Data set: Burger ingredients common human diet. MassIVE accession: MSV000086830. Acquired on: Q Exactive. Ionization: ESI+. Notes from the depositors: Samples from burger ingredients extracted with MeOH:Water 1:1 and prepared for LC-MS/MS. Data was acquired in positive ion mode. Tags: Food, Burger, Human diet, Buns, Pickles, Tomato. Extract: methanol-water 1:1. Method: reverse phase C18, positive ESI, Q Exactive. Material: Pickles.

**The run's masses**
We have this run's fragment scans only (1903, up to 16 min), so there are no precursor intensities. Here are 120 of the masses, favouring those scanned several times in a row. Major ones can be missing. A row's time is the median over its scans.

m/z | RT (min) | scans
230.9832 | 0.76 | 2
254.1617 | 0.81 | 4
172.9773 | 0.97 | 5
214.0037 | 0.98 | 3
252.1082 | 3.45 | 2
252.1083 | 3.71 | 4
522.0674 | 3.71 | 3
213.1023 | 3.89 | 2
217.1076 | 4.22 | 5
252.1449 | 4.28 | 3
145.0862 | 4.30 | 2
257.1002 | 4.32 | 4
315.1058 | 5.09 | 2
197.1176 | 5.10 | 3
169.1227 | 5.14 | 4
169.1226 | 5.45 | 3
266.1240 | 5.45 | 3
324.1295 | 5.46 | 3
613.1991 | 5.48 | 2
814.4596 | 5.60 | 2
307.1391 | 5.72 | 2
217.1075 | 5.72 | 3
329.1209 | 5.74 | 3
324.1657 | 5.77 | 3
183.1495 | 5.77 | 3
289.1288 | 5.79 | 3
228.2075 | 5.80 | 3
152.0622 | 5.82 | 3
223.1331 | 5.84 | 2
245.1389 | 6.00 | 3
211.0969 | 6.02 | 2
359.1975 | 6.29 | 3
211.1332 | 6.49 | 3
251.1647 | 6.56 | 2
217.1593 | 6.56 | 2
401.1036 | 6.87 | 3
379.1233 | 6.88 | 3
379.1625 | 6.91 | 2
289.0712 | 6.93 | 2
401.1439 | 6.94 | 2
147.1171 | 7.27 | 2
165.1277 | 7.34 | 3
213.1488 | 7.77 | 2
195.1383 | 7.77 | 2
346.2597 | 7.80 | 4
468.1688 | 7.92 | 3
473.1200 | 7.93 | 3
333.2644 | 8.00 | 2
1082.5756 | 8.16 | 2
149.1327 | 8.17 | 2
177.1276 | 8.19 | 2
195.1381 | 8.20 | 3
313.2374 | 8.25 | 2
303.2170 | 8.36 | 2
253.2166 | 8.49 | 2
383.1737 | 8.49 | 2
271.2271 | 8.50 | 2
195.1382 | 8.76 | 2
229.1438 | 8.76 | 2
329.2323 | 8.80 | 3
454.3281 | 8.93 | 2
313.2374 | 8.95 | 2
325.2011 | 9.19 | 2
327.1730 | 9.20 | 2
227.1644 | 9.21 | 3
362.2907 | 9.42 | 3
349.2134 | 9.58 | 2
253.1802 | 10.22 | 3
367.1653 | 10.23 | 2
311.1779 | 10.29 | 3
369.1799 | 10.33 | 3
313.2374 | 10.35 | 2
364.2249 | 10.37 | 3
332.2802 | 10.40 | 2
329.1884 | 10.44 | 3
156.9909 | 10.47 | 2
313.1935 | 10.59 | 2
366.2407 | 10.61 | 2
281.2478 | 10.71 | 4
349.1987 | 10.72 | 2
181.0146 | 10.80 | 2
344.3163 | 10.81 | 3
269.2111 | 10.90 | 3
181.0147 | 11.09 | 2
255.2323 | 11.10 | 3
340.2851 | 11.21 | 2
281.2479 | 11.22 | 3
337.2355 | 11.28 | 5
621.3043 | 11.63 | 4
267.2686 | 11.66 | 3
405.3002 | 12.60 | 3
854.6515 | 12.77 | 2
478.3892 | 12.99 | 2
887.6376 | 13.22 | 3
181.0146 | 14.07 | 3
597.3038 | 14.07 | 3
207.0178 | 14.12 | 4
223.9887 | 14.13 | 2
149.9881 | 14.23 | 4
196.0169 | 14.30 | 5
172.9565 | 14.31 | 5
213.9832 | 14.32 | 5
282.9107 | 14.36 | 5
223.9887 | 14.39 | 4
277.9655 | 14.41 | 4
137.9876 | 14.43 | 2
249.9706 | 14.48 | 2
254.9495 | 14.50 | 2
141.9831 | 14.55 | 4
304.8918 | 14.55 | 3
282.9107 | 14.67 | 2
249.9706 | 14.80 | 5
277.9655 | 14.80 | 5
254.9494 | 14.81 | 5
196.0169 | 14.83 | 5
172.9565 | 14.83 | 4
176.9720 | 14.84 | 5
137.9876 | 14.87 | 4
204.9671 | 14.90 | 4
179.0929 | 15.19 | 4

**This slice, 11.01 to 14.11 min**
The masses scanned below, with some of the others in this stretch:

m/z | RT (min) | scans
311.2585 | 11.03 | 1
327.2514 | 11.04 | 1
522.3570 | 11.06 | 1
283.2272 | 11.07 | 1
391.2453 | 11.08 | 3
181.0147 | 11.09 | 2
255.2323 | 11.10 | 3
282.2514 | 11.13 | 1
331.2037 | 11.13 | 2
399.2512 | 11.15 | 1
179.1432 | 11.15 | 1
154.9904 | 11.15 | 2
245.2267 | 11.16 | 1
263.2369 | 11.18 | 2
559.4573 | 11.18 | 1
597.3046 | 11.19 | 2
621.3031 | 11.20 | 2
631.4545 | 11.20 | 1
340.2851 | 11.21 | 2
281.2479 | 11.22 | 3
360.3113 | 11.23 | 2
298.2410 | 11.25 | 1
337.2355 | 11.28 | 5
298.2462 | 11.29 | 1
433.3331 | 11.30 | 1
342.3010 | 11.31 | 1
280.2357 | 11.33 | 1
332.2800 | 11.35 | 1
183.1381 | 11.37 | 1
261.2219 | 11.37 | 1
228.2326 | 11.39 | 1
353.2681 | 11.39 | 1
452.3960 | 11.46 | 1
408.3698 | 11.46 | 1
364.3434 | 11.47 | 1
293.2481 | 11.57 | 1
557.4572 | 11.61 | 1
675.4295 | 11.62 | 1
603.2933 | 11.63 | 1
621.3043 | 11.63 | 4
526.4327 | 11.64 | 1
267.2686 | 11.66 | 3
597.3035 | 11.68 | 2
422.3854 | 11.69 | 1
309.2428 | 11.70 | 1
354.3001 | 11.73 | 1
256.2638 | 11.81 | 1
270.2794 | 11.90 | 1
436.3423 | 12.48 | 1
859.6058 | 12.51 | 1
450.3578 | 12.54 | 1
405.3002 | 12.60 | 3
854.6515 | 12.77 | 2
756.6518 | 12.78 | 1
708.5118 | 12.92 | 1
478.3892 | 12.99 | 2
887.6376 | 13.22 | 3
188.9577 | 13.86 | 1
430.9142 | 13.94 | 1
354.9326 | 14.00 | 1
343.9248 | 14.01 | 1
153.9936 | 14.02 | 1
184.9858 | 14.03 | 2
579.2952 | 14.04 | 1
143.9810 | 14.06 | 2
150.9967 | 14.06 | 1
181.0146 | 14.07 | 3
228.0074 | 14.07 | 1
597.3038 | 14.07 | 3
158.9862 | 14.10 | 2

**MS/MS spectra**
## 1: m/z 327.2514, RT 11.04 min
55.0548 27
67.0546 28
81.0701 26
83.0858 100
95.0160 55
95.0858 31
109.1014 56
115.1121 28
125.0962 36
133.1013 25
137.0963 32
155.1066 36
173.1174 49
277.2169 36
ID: Ion formula probably C19H35O4+. (p = 0.80).
Fragment ions:
277.2169 C18H29O2+
173.1174 C9H17O3+
155.1066 C9H15O2+
137.0963 C9H13O+
133.1013 C10H13+
125.0962 C8H13O+
115.1121 C7H15O+
109.1014 C8H13+
95.0858 C7H11+
83.0858 C6H11+
81.0701 C6H9+
67.0546 C5H7+
55.0548 C4H7+

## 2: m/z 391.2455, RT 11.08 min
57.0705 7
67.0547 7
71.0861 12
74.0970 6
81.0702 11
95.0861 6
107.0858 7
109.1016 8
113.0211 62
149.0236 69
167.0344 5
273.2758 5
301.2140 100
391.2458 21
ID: Ion formula probably C21H36NaO5+. Another ion of the same compound would help confirm this. (p = 0.54).
Fragment ions:
391.2458 C21H36NaO5+ (precursor)
301.2140 C18H30NaO2+ (loss of C3H6O3)
167.0344 C8H7O4+
149.0236 C8H5O3+
113.0211 C3H6NaO3+
109.1016 C8H13+
107.0858 C8H11+
95.0861 C7H11+
81.0702 C6H9+
71.0861 C5H11+
67.0547 C5H7+
57.0705 C4H9+

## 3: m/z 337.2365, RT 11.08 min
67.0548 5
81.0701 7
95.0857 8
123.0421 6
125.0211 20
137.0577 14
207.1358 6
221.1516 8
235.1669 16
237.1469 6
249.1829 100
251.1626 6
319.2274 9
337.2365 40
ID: Ion formula probably C18H34NaO4+. (p = 0.67).
Fragment ions:
337.2365 C18H34NaO4+ (precursor)
251.1626 C13H24NaO3+ (loss of C5H10O)
249.1829 C14H26NaO2+ (loss of C4H8O2)
237.1469 C12H22NaO3+
235.1669 C13H24NaO2+
221.1516 C12H22NaO2+
207.1358 C11H20NaO2+
137.0577 C6H10NaO2+
125.0211 C4H6NaO3+
123.0421 C5H8NaO2+
95.0857 C7H11+
81.0701 C6H9+
67.0548 C5H7+

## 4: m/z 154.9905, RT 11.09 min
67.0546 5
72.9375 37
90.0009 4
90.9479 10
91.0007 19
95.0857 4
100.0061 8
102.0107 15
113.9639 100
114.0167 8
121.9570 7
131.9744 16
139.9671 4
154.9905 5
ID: Likely iron adduct ion: FeC4H7N2O+. (p = 0.91)

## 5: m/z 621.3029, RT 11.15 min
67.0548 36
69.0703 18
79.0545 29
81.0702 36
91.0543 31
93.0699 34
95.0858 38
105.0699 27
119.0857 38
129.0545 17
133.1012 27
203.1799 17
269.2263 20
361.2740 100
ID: A weak lead: LPI 20:4, C29H49O12P, [M+H]+. (p = 0.55).
Fragment ions:
361.2740 C23H37O3+
269.2263 C20H29+
203.1799 C15H23+
133.1012 C10H13+
129.0545 C6H9O3+
119.0857 C9H11+
105.0699 C8H9+
95.0858 C7H11+
93.0699 C7H9+
91.0543 C7H7+
81.0702 C6H9+
79.0545 C6H7+
69.0703 C5H9+
67.0548 C5H7+

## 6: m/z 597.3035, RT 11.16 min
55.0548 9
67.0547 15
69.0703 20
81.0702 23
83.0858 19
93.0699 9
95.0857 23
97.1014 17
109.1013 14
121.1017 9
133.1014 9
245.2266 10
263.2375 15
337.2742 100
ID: Likely the lipid LPI 18:2 (C27H49O12P, [M+H]+). (p = 0.83).
Fragment ions:
337.2742 C21H37O3+
263.2375 C18H31O+
245.2266 C18H29+
133.1014 C10H13+
109.1013 C8H13+
97.1014 C7H13+
95.0857 C7H11+
93.0699 C7H9+
83.0858 C6H11+
81.0702 C6H9+
69.0703 C5H9+
67.0547 C5H7+
55.0548 C4H7+

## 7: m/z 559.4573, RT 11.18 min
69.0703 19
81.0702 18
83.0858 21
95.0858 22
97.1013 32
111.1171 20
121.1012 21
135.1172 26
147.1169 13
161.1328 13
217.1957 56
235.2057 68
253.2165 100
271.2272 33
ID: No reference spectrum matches. Formula candidates: C32H63O7+ 0.89. The first would be C32H62O7 as [M+H]+. Under C32H63O7+: peaks explained: 271.2272 C16H31O3+, 253.2165 C16H29O2+, 235.2057 C16H27O+, 217.1957 C16H25+, 161.1328 C12H17+, 147.1169 C11H15+, 135.1172 C10H15+, 111.1171 C8H15+, 97.1013 C7H13+, 95.0858 C7H11+, 83.0858 C6H11+, 81.0702 C6H9+, 69.0703 C5H9+.

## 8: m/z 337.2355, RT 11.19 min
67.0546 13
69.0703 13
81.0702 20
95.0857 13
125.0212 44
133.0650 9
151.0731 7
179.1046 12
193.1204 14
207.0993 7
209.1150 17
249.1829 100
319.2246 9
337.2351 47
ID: Ion formula probably C18H34NaO4+. This scan alone may not settle the call. (p = 0.72).
Fragment ions:
337.2351 C18H34NaO4+ (precursor)
319.2246 C18H32NaO3+ (loss of H2O)
249.1829 C14H26NaO2+ (loss of C4H8O2)
209.1150 C10H18NaO3+
207.0993 C10H16NaO3+
193.1204 C10H18NaO2+
179.1046 C9H16NaO2+
151.0731 C7H12NaO2+
133.0650 C9H9O+
125.0212 C4H6NaO3+
95.0857 C7H11+
81.0702 C6H9+
69.0703 C5H9+
67.0546 C5H7+

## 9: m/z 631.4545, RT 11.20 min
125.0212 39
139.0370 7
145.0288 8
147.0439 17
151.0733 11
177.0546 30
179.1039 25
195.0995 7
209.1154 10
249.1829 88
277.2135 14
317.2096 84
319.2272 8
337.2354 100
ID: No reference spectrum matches. Formula candidates: C36H64NaO7+ 0.16.

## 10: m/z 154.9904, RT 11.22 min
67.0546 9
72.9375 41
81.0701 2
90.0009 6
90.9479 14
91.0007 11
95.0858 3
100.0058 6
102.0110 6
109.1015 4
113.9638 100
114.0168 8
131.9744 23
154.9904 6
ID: Likely inorganic or metal-containing ion. (p = 0.80)

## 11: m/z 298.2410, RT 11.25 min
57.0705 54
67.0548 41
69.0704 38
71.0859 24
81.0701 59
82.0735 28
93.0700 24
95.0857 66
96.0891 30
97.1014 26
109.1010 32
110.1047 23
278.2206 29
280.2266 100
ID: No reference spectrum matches. Formula: undetermined. Fragments with one fitting formula: 97.1014 C7H13+, 95.0857 C7H11+, 93.0700 C7H9+, 81.0701 C6H9+, 71.0859 C5H11+, 69.0704 C5H9+, 67.0548 C5H7+, 57.0705 C4H9+.

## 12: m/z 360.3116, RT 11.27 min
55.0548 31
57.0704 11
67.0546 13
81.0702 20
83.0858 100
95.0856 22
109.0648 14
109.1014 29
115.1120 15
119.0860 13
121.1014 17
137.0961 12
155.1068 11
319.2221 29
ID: Ion formula probably C20H42NO4+. Another ion of the same compound would help confirm this. (p = 0.70).
Fragment ions:
155.1068 C9H15O2+
137.0961 C9H13O+
119.0860 C9H11+
115.1120 C7H15O+
109.1014 C8H13+
109.0648 C7H9O+
95.0856 C7H11+
83.0858 C6H11+
81.0702 C6H9+
67.0546 C5H7+
57.0704 C4H9+
55.0548 C4H7+

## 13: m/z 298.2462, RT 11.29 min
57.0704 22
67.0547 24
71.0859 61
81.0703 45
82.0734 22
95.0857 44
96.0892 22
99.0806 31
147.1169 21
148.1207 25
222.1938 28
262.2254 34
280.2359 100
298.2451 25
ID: Composition C18H33O3+; not identified further. What was isolated is the M+1 isotope of that ion. (p = 0.97)

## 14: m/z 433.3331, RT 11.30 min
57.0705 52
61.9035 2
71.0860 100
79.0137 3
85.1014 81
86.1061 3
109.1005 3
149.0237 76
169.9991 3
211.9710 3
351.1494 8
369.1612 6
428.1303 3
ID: Ion C27H45O4+, likely [M+H]+ of C27H44O4; structure open. (p = 0.92). Likely class: Benzene and substituted derivatives.
Ranked candidates for C27H44O4 [M+H]+:
0.14 CC(C)CCCCCCCOC(=O)c1ccccc1C(=O)OCCCCCCC(C)C
0.09 2-O-decyl 1-O-nonyl benzene-1,2-dicarboxylate, CCCCCCCCCCOC(=O)c1ccccc1C(=O)OCCCCCCCCC
0.77 not listed
Fragment ions:
149.0237 C8H5O3+
85.1014 C6H13+
71.0860 C5H11+
57.0705 C4H9+

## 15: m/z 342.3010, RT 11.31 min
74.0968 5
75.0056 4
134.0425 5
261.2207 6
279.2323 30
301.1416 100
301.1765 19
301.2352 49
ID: Ion formula probably C20H40NO3+. This scan alone may not settle the call. Much of the strong signal is not assigned to this ion.

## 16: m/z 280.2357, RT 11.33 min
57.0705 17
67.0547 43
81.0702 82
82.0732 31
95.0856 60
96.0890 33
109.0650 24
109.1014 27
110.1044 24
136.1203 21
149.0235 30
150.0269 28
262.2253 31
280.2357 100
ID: Composition C18H31O2+; not identified further. What was isolated is the M+1 isotope of that ion. (p = 0.98)

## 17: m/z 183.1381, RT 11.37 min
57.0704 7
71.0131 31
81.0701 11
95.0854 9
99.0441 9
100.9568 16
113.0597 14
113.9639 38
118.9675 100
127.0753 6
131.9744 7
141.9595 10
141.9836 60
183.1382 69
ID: Ion formula probably C11H19O2+. Much of the strong signal is not assigned to this ion.

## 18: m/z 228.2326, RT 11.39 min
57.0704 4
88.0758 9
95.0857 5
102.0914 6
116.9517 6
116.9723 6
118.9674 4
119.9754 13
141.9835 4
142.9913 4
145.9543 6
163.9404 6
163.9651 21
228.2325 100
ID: Composition C14H30NO+; not identified further.

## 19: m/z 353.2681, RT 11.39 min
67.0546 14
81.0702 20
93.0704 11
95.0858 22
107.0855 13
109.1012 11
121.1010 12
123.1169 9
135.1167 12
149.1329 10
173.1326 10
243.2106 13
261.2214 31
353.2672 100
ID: A weak lead: MG 18:3, C21H36O4, [M+H]+. (p = 0.57).
Fragment ions:
353.2672 C21H37O4+ (precursor)
261.2214 C18H29O+ (loss of C3H8O3)
243.2106 C18H27+
173.1326 C13H17+
149.1329 C11H17+
135.1167 C10H15+
123.1169 C9H15+
109.1012 C8H13+
107.0855 C8H11+
95.0858 C7H11+
93.0704 C7H9+
81.0702 C6H9+
67.0546 C5H7+

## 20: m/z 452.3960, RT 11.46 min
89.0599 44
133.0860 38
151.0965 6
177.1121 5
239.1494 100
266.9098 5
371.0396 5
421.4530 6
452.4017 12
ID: [M+NH4]+ of C24H50O6; probably CCCCCCCCCCCCCCOCCOCCOCCOCCOCCO or a near isomer. (p = 0.74). Likely class: Organooxygen compounds.
Fragment ions:
239.1494 C10H23O6+
151.0965 C6H15O4+

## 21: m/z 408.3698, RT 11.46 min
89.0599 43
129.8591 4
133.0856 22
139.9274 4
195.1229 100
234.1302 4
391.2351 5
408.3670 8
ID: Ion C22H50NO5+, likely [M+NH4]+ of C22H46O5; structure open. (p = 0.84).
Ranked candidates for C22H46O5 [M+NH4]+:
0.30 2-[2-[2-(2-tetradecoxyethoxy)ethoxy]ethoxy]ethanol, CCCCCCCCCCCCCCOCCOCCOCCOCCO
0.03 CCCCCCCCCCCCC(C)OCCOCCOCCOCCO (in silico)
0.67 not listed
Fragment ions:
408.3670 C22H50NO5+ (precursor)
195.1229 C8H19O5+

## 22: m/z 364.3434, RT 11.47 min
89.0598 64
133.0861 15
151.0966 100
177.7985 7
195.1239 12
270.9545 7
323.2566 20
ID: Ion C20H46NO4+, likely [M+NH4]+ of C20H42O4; structure open. (p = 0.77).
Ranked candidates for C20H42O4 [M+NH4]+:
0.51 2-[2-(2-tetradecoxyethoxy)ethoxy]ethanol, CCCCCCCCCCCCCCOCCOCCOCCO
0.05 2-[2-(2-tetradecan-2-yloxyethoxy)ethoxy]ethanol, CCCCCCCCCCCCC(C)OCCOCCOCCO
0.44 not listed
Fragment ions:
151.0966 C6H15O4+

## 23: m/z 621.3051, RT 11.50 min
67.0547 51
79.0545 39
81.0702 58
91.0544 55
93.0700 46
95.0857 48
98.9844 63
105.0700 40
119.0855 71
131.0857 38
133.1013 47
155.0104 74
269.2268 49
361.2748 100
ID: Lipid LPI 20:4 (C29H49O12P, [M+H]+); chains and positions are not fixed. (p = 0.94).
Fragment ions:
361.2748 C23H37O3+
269.2268 C20H29+
155.0104 C3H8O5P+
133.1013 C10H13+
131.0857 C10H11+
119.0855 C9H11+
105.0700 C8H9+
98.9844 H4O4P+
95.0857 C7H11+
93.0700 C7H9+
91.0544 C7H7+
81.0702 C6H9+
79.0545 C6H7+
67.0547 C5H7+

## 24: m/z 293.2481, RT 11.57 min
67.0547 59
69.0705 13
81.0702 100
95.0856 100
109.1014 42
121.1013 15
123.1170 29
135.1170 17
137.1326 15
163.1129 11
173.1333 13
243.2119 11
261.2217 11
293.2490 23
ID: A weak lead: FA 18:3 methyl ester, C19H32O2, [M+H]+. (p = 0.59).
Fragment ions:
293.2490 C19H33O2+ (precursor)
261.2217 C18H29O+ (loss of CH4O)
243.2119 C18H27+
163.1129 C11H15O+
137.1326 C10H17+
135.1170 C10H15+
123.1170 C9H15+
109.1014 C8H13+
95.0856 C7H11+
81.0702 C6H9+
69.0705 C5H9+
67.0547 C5H7+

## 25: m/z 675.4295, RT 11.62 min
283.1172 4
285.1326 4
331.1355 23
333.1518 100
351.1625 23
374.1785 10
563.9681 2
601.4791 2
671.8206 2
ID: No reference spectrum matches. Formula: undetermined.

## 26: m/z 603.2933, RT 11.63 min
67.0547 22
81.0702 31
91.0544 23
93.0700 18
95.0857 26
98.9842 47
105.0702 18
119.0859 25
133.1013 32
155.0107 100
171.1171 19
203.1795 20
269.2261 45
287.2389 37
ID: Appears at about the same time as scan 23, and together they fit one molecule, C29H49O12P, as [M+H]+ there and [M+H-H2O]+ here. That would make the ion C29H48O11P+.
Fragment ions:
269.2261 C20H29+
203.1795 C15H23+
171.1171 C13H15+
155.0107 C3H8O5P+
133.1013 C10H13+
119.0859 C9H11+
105.0702 C8H9+
98.9842 H4O4P+
95.0857 C7H11+
93.0700 C7H9+
91.0544 C7H7+
81.0702 C6H9+
67.0547 C5H7+

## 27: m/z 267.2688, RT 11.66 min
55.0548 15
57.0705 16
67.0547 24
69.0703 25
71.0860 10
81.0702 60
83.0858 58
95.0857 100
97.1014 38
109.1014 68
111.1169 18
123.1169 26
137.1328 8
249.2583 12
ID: A weak lead: FOH 18:2, C18H34O, [M+H]+. (p = 0.53).
Fragment ions:
249.2583 C18H33+ (loss of H2O)
137.1328 C10H17+
123.1169 C9H15+
111.1169 C8H15+
109.1014 C8H13+
97.1014 C7H13+
95.0857 C7H11+
83.0858 C6H11+
81.0702 C6H9+
71.0860 C5H11+
69.0703 C5H9+
67.0547 C5H7+
57.0705 C4H9+
55.0548 C4H7+

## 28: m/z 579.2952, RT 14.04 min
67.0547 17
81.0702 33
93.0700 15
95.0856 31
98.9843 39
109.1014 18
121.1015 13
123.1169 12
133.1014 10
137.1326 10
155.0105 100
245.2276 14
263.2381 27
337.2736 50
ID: Ion formula probably C27H48O11P+. (p = 0.81).
Fragment ions:
337.2736 C21H37O3+
263.2381 C18H31O+
245.2276 C18H29+
155.0105 C3H8O5P+
137.1326 C10H17+
133.1014 C10H13+
123.1169 C9H15+
109.1014 C8H13+
98.9843 H4O4P+
95.0856 C7H11+
93.0700 C7H9+
81.0702 C6H9+
67.0547 C5H7+

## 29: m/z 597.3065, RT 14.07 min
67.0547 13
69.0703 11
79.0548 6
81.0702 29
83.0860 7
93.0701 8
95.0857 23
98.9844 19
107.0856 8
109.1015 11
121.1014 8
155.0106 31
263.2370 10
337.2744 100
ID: Likely the lipid LPI 18:2 (C27H49O12P, [M+H]+). (p = 0.84).
Fragment ions:
337.2744 C21H37O3+
263.2370 C18H31O+
155.0106 C3H8O5P+
109.1015 C8H13+
107.0856 C8H11+
98.9844 H4O4P+
95.0857 C7H11+
93.0701 C7H9+
83.0860 C6H11+
81.0702 C6H9+
79.0548 C6H7+
69.0703 C5H9+
67.0547 C5H7+

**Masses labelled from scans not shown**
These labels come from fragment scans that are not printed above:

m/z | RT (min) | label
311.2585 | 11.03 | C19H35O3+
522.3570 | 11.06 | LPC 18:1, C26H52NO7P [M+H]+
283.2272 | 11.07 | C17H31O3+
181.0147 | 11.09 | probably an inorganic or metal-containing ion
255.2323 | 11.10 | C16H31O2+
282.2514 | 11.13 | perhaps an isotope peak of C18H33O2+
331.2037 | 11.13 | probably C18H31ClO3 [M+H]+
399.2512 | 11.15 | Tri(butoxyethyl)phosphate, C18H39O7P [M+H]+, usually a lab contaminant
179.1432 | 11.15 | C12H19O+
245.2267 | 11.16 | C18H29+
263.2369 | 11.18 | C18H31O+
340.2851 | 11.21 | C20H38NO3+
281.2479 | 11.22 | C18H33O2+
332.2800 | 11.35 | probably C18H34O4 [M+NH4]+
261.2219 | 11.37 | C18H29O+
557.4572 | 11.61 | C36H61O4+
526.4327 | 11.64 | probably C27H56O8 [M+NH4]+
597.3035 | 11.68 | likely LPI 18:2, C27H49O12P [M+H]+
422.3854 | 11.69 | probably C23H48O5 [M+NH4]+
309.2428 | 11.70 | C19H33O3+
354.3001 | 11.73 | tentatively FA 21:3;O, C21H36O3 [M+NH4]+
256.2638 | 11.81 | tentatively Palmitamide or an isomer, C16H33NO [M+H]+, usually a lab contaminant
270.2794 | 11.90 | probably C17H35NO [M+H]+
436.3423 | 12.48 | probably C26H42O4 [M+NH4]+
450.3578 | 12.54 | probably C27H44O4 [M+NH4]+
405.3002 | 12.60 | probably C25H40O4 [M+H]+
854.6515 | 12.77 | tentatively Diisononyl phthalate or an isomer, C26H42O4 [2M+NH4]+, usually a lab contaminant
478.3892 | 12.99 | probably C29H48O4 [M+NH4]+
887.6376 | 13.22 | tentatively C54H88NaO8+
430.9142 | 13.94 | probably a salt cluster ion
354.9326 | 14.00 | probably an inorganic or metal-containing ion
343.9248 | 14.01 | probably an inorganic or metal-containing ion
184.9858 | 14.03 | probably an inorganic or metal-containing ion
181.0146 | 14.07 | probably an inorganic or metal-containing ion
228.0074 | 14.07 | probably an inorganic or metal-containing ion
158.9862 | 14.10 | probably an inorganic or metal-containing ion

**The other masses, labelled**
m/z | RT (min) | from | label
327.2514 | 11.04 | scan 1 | tentatively C19H35O4+
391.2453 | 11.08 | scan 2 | tentatively C21H36NaO5+
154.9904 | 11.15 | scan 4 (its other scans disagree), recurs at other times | probably an iron adduct ion (perhaps background, or a peak's tail)
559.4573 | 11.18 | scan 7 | unknown
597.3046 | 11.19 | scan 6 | likely LPI 18:2, C27H49O12P [M+H]+
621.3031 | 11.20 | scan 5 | tentatively LPI 20:4, C29H49O12P [M+H]+
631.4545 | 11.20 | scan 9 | unknown
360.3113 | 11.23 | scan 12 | tentatively C20H42NO4+
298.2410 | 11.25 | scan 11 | unknown
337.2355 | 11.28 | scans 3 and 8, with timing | probably [M+Na]+ of the molecule that gives 332.2800 (C18H34O4)
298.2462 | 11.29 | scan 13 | perhaps an isotope peak of C18H33O3+
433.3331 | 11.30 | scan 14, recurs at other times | probably C27H44O4 [M+H]+ (perhaps background, or a peak's tail)
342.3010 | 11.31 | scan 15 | tentatively C20H40NO3+ (the spectrum may be mixed)
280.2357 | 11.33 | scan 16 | perhaps an isotope peak of C18H31O2+
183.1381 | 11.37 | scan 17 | tentatively C11H19O2+ (the spectrum may be mixed)
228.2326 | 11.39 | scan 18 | probably C14H30NO+
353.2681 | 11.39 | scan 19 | tentatively MG 18:3, C21H36O4 [M+H]+
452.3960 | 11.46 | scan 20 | likely CCCCCCCCCCCCCCOCCOCCOCCOCCOCCO or an isomer, C24H50O6 [M+NH4]+, usually a lab contaminant
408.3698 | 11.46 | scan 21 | probably C22H46O5 [M+NH4]+
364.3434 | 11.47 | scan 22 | probably C20H42O4 [M+NH4]+
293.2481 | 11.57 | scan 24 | tentatively FA 18:3 methyl ester, C19H32O2 [M+H]+
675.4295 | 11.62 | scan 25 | unknown
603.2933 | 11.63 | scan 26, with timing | probably [M+H-H2O]+ of the molecule that gives 621.3043 (LPI 20:4)
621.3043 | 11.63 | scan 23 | LPI 20:4, C29H49O12P [M+H]+
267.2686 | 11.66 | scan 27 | tentatively FOH 18:2, C18H34O [M+H]+
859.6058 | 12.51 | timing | probably [2M+Na]+ of the molecule that gives 436.3423 (C26H42O4)
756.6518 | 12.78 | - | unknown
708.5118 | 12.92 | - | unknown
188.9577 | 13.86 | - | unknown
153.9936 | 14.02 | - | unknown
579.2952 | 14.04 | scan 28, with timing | probably [M+H-H2O]+ of the molecule that gives 597.3038 (likely LPI 18:2)
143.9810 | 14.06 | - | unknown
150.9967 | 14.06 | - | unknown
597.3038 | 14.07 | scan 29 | likely LPI 18:2, C27H49O12P [M+H]+

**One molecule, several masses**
- At 11.35 min, 2 masses probably come from one molecule, C18H34O4: 332.2800 [M+NH4]+ and 337.2355 [M+Na]+.
- At 11.63 min, 2 masses probably come from one molecule, LPI 20:4 (C29H49O12P): 621.3043 [M+H]+ and 603.2933 [M+H-H2O]+.
- At 12.48 min, 2 masses probably come from one molecule, C26H42O4: 436.3423 [M+NH4]+ and 859.6058 [2M+Na]+.
- At 14.07 min, 2 masses probably come from one molecule, likely LPI 18:2 (C27H49O12P): 597.3038 [M+H]+ and 579.2952 [M+H-H2O]+.